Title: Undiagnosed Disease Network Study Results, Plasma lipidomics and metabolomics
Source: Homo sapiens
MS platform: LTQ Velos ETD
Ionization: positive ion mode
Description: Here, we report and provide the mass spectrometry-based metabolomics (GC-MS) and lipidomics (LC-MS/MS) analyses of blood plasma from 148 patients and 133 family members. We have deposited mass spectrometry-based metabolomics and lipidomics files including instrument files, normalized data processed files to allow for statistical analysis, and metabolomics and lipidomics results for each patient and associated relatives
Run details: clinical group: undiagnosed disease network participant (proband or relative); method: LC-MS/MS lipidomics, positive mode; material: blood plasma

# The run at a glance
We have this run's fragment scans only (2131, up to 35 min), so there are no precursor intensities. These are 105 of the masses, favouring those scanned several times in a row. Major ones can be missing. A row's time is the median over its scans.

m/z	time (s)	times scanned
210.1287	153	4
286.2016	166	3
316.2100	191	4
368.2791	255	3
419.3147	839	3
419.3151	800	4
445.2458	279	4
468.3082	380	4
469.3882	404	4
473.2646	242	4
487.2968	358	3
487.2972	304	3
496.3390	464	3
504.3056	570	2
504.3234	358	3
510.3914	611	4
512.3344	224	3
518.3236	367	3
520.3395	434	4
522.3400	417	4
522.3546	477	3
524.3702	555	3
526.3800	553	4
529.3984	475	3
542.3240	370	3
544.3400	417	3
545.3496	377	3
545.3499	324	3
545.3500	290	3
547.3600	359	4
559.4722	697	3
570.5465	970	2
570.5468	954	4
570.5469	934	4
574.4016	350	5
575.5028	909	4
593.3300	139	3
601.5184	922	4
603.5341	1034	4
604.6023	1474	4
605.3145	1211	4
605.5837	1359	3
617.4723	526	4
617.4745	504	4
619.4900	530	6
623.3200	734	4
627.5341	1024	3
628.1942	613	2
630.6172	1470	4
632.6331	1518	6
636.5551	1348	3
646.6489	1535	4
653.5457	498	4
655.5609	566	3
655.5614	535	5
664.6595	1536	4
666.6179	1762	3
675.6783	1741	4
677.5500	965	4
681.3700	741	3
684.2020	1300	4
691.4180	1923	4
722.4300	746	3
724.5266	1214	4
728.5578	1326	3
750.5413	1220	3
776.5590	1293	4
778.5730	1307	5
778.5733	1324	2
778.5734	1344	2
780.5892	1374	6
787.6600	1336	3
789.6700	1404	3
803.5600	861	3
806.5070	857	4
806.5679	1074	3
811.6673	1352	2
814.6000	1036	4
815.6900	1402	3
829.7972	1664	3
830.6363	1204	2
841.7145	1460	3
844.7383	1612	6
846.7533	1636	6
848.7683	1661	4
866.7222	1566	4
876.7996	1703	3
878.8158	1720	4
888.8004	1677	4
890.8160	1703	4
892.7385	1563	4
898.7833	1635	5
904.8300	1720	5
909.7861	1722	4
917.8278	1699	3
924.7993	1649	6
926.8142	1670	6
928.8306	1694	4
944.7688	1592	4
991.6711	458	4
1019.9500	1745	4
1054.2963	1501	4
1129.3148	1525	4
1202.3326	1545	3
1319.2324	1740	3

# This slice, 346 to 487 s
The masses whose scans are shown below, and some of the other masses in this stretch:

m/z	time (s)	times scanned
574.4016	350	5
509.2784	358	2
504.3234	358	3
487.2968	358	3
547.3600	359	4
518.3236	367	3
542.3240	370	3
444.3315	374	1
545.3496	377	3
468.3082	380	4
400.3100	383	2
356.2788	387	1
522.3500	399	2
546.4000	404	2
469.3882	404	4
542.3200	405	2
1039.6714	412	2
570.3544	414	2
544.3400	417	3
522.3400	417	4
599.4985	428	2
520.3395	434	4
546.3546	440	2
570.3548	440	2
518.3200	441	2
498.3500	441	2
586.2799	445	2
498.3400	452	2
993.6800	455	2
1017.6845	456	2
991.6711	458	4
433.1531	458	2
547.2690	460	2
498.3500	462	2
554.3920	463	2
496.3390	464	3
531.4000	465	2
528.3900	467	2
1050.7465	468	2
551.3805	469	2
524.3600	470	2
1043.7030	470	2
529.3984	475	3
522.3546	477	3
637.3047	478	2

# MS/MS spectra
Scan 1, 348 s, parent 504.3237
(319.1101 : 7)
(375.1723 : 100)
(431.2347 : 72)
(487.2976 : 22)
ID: Ion formula probably C29H47NO4P+. Confidence 0.59.
Peak formulas, by exact mass:
319.1101: C17H20O4P+
375.1723: C21H28O4P+
431.2347: C25H36O4P+ (C4H11N lost)
487.2976: C29H44O4P+ (NH3 lost)
Structure candidates for C29H43O4P [M+NH4]+, most likely first:
CC(C)(C)c1cc2c(c(C(C)(C)C)c1)OP(=O)(O)Oc1c(cc(C(C)(C)C)cc1C(C)(C)C)C2, p=47%
other, p=53%

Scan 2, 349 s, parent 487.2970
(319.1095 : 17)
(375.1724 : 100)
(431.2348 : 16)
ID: [M+H]+ of C29H43O4P; best candidate, uncertain: CC(C)(C)c1cc2c(c(C(C)(C)C)c1)OP(=O)(O)Oc1c(cc(C(C)(C)C)cc1C(C)(C)C)C2. Confidence 0.53.
Peak formulas, by exact mass:
319.1095: C17H20O4P+
375.1724: C21H28O4P+
431.2348: C25H36O4P+ (C4H8 lost)
Structure candidates for C29H43O4P [M+H]+, most likely first:
CC(C)(C)c1cc2c(c(C(C)(C)C)c1)OP(=O)(O)Oc1c(cc(C(C)(C)C)cc1C(C)(C)C)C2, p=53%
CC(C)(C)c1ccc2c(C(C)(C)C)c1Cc1c(C(C)(C)C)ccc(c1C(C)(C)C)OP(=O)(O)O2, p=4%
COP1(=O)Oc2c(cc(C(C)(C)C)cc2C(C)(C)C)-c2cc(C(C)(C)C)cc(C(C)(C)C)c2O1, p=4%
CC(C)(C)c1cc2c(c(C(C)(C)C)c1)Cc1c(cc(C(C)(C)C)cc1C(C)(C)C)OP(=O)(O)O2, p=4%
other, p=35%

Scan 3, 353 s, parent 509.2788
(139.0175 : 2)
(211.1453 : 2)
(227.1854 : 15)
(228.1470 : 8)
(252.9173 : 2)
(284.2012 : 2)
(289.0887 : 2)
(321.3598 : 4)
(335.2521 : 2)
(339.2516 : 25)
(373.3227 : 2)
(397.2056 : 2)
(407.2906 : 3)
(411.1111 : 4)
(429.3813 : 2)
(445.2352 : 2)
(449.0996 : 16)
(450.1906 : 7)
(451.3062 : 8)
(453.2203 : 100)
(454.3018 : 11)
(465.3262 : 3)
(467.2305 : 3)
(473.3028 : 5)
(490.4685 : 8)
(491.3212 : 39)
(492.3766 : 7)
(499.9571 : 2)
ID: Comes out with scan 2, and together they fit one molecule, C29H43O4P, as [M+H]+ there and [M+Na]+ here. That would make the ion C29H43NaO4P+.

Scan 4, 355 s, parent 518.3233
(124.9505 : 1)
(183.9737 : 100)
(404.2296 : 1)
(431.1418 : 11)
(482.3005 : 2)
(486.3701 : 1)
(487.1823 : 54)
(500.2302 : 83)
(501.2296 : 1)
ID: Composition C26H49NO7P+; not identified further. This scan alone may not settle the call. Some main peaks are unassigned, so the spectrum may be mixed.

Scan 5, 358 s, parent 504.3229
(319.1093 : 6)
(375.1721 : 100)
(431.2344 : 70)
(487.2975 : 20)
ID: Appears at about the same time as scan 2, and together they fit one molecule, C29H43O4P, as [M+H]+ there and [M+NH4]+ here. The ion is then C29H47NO4P+.
Peak formulas, by exact mass:
319.1093: C17H20O4P+
375.1721: C21H28O4P+
431.2344: C25H36O4P+ (C4H11N lost)
487.2975: C29H44O4P+ (NH3 lost)
Structure candidates for C29H43O4P [M+NH4]+, most likely first:
CC(C)(C)c1cc2c(c(C(C)(C)C)c1)OP(=O)(O)Oc1c(cc(C(C)(C)C)cc1C(C)(C)C)C2, p=47%
other, p=53%

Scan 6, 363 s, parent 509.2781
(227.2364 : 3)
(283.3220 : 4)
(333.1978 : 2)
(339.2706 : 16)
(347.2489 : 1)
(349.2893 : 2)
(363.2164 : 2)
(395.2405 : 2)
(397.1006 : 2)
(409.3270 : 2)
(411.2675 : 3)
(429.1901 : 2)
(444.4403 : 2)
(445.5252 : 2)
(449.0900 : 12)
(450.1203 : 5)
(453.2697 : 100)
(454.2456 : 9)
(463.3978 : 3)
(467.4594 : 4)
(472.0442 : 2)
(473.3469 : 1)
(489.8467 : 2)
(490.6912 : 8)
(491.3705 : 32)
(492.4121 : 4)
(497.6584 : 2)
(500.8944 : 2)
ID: This mass peaks at the same time as that of scan 2, and the two masses fit one molecule, C29H43O4P, as [M+H]+ there and [M+Na]+ here. That would make the ion C29H43NaO4P+.

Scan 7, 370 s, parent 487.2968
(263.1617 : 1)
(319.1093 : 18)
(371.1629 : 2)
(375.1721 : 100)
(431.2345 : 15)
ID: [M+H]+ of C29H43O4P; best candidate, uncertain: CC(C)(C)c1cc2c(c(C(C)(C)C)c1)OP(=O)(O)Oc1c(cc(C(C)(C)C)cc1C(C)(C)C)C2. Confidence 0.52.
Peak formulas, by exact mass:
319.1093: C17H20O4P+
375.1721: C21H28O4P+
431.2345: C25H36O4P+ (C4H8 lost)
Structure candidates for C29H43O4P [M+H]+, most likely first:
CC(C)(C)c1cc2c(c(C(C)(C)C)c1)OP(=O)(O)Oc1c(cc(C(C)(C)C)cc1C(C)(C)C)C2, p=52%
other, p=48%

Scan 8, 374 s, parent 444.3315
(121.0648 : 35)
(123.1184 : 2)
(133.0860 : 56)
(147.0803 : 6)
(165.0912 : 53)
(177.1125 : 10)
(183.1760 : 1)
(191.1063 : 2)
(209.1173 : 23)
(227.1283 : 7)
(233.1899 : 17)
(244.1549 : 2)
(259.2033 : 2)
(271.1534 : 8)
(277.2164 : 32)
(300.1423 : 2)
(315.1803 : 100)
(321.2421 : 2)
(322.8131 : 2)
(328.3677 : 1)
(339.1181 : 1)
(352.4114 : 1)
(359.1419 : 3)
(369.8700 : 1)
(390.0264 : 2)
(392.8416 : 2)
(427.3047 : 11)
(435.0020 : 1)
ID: [M+NH4]+ of C24H42O6, probably CC(C)(C)CC(C)(C)c1ccc(OCCOCCOCCOCCOCCO)cc1. Confidence 0.71. Class: Benzene and substituted derivatives.
Peak formulas, by exact mass:
121.0648: C8H9O+
147.0803: C10H11O+
165.0912: C10H13O2+
209.1173: C12H17O3+
227.1283: C12H19O4+
233.1899: C16H25O+ (*CCOc1ccc(C(C)(C)CC(C)(C)C)cc1)
271.1534: C14H23O5+
315.1803: C16H27O6+ (*c1ccc(OCCOCCOCCOCCOCCO)cc1)
427.3047: C24H43O6+ (NH3 lost)
Structure candidates for C24H42O6 [M+NH4]+, most likely first:
CC(C)(C)CC(C)(C)c1ccc(OCCOCCOCCOCCOCCO)cc1, p=71%
CCCCCC(C)(C)c1ccc(OCCOCCOCCOCCOCCO)cc1, p=4%
other, p=25%

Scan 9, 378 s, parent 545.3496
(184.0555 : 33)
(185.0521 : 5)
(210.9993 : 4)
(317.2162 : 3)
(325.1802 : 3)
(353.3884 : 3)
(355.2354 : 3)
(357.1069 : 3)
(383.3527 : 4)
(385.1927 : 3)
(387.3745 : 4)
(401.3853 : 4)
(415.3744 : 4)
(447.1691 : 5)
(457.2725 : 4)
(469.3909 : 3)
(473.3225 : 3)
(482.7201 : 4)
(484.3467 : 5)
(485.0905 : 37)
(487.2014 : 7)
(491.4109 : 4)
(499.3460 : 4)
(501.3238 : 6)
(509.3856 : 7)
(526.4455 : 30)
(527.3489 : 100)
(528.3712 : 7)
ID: Ion formula probably C31H50N2O4P+. This ion alone may not settle the call. Some main peaks are unassigned, so the spectrum may be mixed.

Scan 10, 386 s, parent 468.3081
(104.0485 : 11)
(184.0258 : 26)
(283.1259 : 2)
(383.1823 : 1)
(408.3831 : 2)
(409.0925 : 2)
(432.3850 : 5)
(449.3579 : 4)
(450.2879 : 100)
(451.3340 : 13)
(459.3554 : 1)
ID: Composition C22H47NO7P+; not identified further. This scan alone may not settle the call. Some main peaks are unassigned, so the spectrum may be mixed.

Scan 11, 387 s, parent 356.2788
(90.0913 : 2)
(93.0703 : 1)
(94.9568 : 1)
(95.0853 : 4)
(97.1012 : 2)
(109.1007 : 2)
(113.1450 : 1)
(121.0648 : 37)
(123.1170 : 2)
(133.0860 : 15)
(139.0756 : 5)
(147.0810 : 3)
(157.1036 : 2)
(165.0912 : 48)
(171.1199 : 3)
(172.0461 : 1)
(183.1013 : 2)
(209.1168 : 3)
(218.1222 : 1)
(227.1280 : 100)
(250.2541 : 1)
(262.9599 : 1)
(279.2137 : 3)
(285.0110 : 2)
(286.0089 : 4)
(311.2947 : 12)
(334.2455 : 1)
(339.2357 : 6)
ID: [M+NH4]+ of C20H34O4; best candidate, uncertain: CC(C)(C)CC(C)(C)c1ccc(OCCOCCOCCO)cc1. Confidence 0.63.
Peak formulas, by exact mass:
95.0853: C7H11+
121.0648: C8H9O+
139.0756: C8H11O2+
165.0912: C10H13O2+
227.1280: C12H19O4+
Structure candidates for C20H34O4 [M+NH4]+, most likely first:
CC(C)(C)CC(C)(C)c1ccc(OCCOCCOCCO)cc1, p=63%
CCCCCC(C)(C)c1ccc(OCCOCCOCCO)cc1, p=6%
other, p=31%

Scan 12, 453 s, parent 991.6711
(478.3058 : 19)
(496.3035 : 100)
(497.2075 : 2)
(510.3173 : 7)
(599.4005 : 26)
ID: Composition C48H101N2O14P2+; not identified further. This scan alone may not settle the call. Confidence 0.96.
Peak formulas, by exact mass:
478.3058: C20H50NO7P2+
496.3035: C23H47NO8P+

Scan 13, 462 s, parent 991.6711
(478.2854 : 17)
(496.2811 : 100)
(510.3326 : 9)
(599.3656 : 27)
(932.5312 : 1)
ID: Composition C48H101N2O14P2+; not identified further. This scan alone may not settle the call. Confidence 0.97.
Peak formulas, by exact mass:
478.2854: C23H46NO5P2+

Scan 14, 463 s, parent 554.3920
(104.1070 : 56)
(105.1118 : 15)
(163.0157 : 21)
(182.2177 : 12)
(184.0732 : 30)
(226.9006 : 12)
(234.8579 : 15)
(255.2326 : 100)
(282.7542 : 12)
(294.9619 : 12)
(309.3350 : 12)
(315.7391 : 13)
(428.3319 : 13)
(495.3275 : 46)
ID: Ion formula probably C26H57N3O7P+. This scan alone may not settle the call. Confidence 0.71.
Peak formulas, by exact mass:
104.1070: C5H14NO+
163.0157: C5H8O4P+
184.0732: C5H15NO4P+
255.2326: C16H31O2+

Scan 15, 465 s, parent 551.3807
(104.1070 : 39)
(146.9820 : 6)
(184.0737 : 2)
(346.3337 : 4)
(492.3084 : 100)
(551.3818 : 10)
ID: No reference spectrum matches. No formula scored well. Losses from the precursor: C3H9N to 492.3084. Low-mass fragments fit 104.1070 C5H14NO+. Commonly read as 104.1070 (choline), though other structures fit.

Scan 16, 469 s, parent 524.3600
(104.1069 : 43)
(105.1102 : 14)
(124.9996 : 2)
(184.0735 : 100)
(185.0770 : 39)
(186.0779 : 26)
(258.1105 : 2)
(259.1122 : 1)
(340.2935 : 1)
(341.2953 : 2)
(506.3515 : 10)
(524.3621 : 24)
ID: Ion formula probably C26H53NO7P+. What was isolated is the M+2 isotope of that ion. Confidence 0.72.

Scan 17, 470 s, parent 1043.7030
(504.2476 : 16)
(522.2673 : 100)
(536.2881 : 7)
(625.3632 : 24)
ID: Composition C52H105N2O14P2+; not identified further. This scan alone may not settle the call. Some main peaks are unassigned, so the spectrum may be mixed.

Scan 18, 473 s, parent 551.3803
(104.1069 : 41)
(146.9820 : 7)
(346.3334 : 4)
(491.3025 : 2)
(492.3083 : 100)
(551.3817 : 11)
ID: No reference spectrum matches. No formula scored well. Losses from the precursor: C3H9N to 492.3083. Low-mass fragments fit 104.1069 C5H14NO+. Commonly read as 104.1069 (choline), though other structures fit.

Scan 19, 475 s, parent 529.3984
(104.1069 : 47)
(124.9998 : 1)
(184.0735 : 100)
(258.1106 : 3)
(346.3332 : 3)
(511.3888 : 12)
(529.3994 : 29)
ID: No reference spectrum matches. No formula scored well. Losses from the precursor: H2O to 511.3888. Low-mass fragments fit 104.1069 C5H14NO+. Commonly read as 104.1069 (choline), though other structures fit.

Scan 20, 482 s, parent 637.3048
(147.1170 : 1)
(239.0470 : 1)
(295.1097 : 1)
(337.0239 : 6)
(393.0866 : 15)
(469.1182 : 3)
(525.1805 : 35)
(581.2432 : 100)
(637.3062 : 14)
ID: Ion formula probably C33H51O8P2+. This ion alone may not settle the call. Confidence 0.73.
Peak formulas, by exact mass:
337.0239: C11H15O8P2+
393.0866: C15H23O8P2+
525.1805: C25H35O8P2+
581.2432: C29H43O8P2+ (C4H8 lost)
637.3062: C33H51O8P2+ (precursor)

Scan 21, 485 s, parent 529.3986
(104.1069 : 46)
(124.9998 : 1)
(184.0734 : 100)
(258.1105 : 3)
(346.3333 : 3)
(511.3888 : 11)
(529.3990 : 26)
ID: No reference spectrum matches. Tentative formulas, best first: C32H53N2O4+, score 0.80. If right, neutral C32H52N2O4, [M+H]+. Assuming C32H53N2O4+: assigned product ions: 511.3888 C32H51N2O3+, 104.1069 C5H14NO+. Losses from the precursor: H2O to 511.3888.

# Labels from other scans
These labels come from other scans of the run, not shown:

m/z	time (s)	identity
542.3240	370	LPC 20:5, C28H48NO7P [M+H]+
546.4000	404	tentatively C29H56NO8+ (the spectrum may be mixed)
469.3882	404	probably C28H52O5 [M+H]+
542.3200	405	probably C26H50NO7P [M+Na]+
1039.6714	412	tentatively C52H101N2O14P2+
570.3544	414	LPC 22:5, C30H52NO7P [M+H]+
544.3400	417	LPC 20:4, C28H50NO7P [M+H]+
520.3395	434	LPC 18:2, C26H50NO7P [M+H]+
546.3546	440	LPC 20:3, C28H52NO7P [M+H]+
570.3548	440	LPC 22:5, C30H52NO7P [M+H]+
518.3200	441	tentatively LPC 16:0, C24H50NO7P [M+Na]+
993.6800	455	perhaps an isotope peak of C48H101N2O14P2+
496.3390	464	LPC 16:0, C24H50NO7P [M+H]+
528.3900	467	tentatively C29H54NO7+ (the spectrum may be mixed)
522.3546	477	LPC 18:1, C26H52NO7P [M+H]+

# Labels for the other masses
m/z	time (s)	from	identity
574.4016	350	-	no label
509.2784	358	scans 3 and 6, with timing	probably [M+Na]+ of the molecule that gives 487.2968 (C29H43O4P), usually a lab contaminant
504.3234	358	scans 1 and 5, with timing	probably [M+NH4]+ of the molecule that gives 487.2968 (C29H43O4P), usually a lab contaminant
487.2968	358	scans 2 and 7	tentatively CC(C)(C)c1cc2c(c(C(C)(C)C)c1)OP(=O)(O)Oc1c(cc(C(C)(C)C)cc1C(C)(C)C)C2, C29H43O4P [M+H]+, usually a lab contaminant
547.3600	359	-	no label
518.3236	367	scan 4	probably C26H49NO7P+ (the spectrum may be mixed)
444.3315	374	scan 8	likely CC(C)(C)CC(C)(C)c1ccc(OCCOCCOCCOCCOCCO)cc1, C24H42O6 [M+NH4]+, usually a lab contaminant
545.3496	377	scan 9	tentatively C31H50N2O4P+ (the spectrum may be mixed)
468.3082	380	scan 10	probably C22H47NO7P+ (the spectrum may be mixed)
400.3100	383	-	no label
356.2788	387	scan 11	tentatively CC(C)(C)CC(C)(C)c1ccc(OCCOCCOCCO)cc1, C20H34O4 [M+NH4]+, usually a lab contaminant
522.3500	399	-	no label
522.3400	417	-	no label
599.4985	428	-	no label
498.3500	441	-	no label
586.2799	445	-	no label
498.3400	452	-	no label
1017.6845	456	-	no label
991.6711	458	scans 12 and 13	probably C48H101N2O14P2+
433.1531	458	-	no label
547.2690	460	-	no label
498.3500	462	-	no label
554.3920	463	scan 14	tentatively C26H57N3O7P+
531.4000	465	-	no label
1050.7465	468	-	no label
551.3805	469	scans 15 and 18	no label
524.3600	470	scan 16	perhaps an isotope peak of C26H53NO7P+
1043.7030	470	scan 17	probably C52H105N2O14P2+ (the spectrum may be mixed)
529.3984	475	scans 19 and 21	no label
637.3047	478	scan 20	tentatively C33H51O8P2+

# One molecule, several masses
- At 358 s, 3 masses probably come from one molecule, tentatively CC(C)(C)c1cc2c(c(C(C)(C)C)c1)OP(=O)(O)Oc1c(cc(C(C)(C)C)cc1C(C)(C)C)C2 (C29H43O4P), usually a lab contaminant: 487.2968 [M+H]+, 509.2784 [M+Na]+ and 504.3234 [M+NH4]+.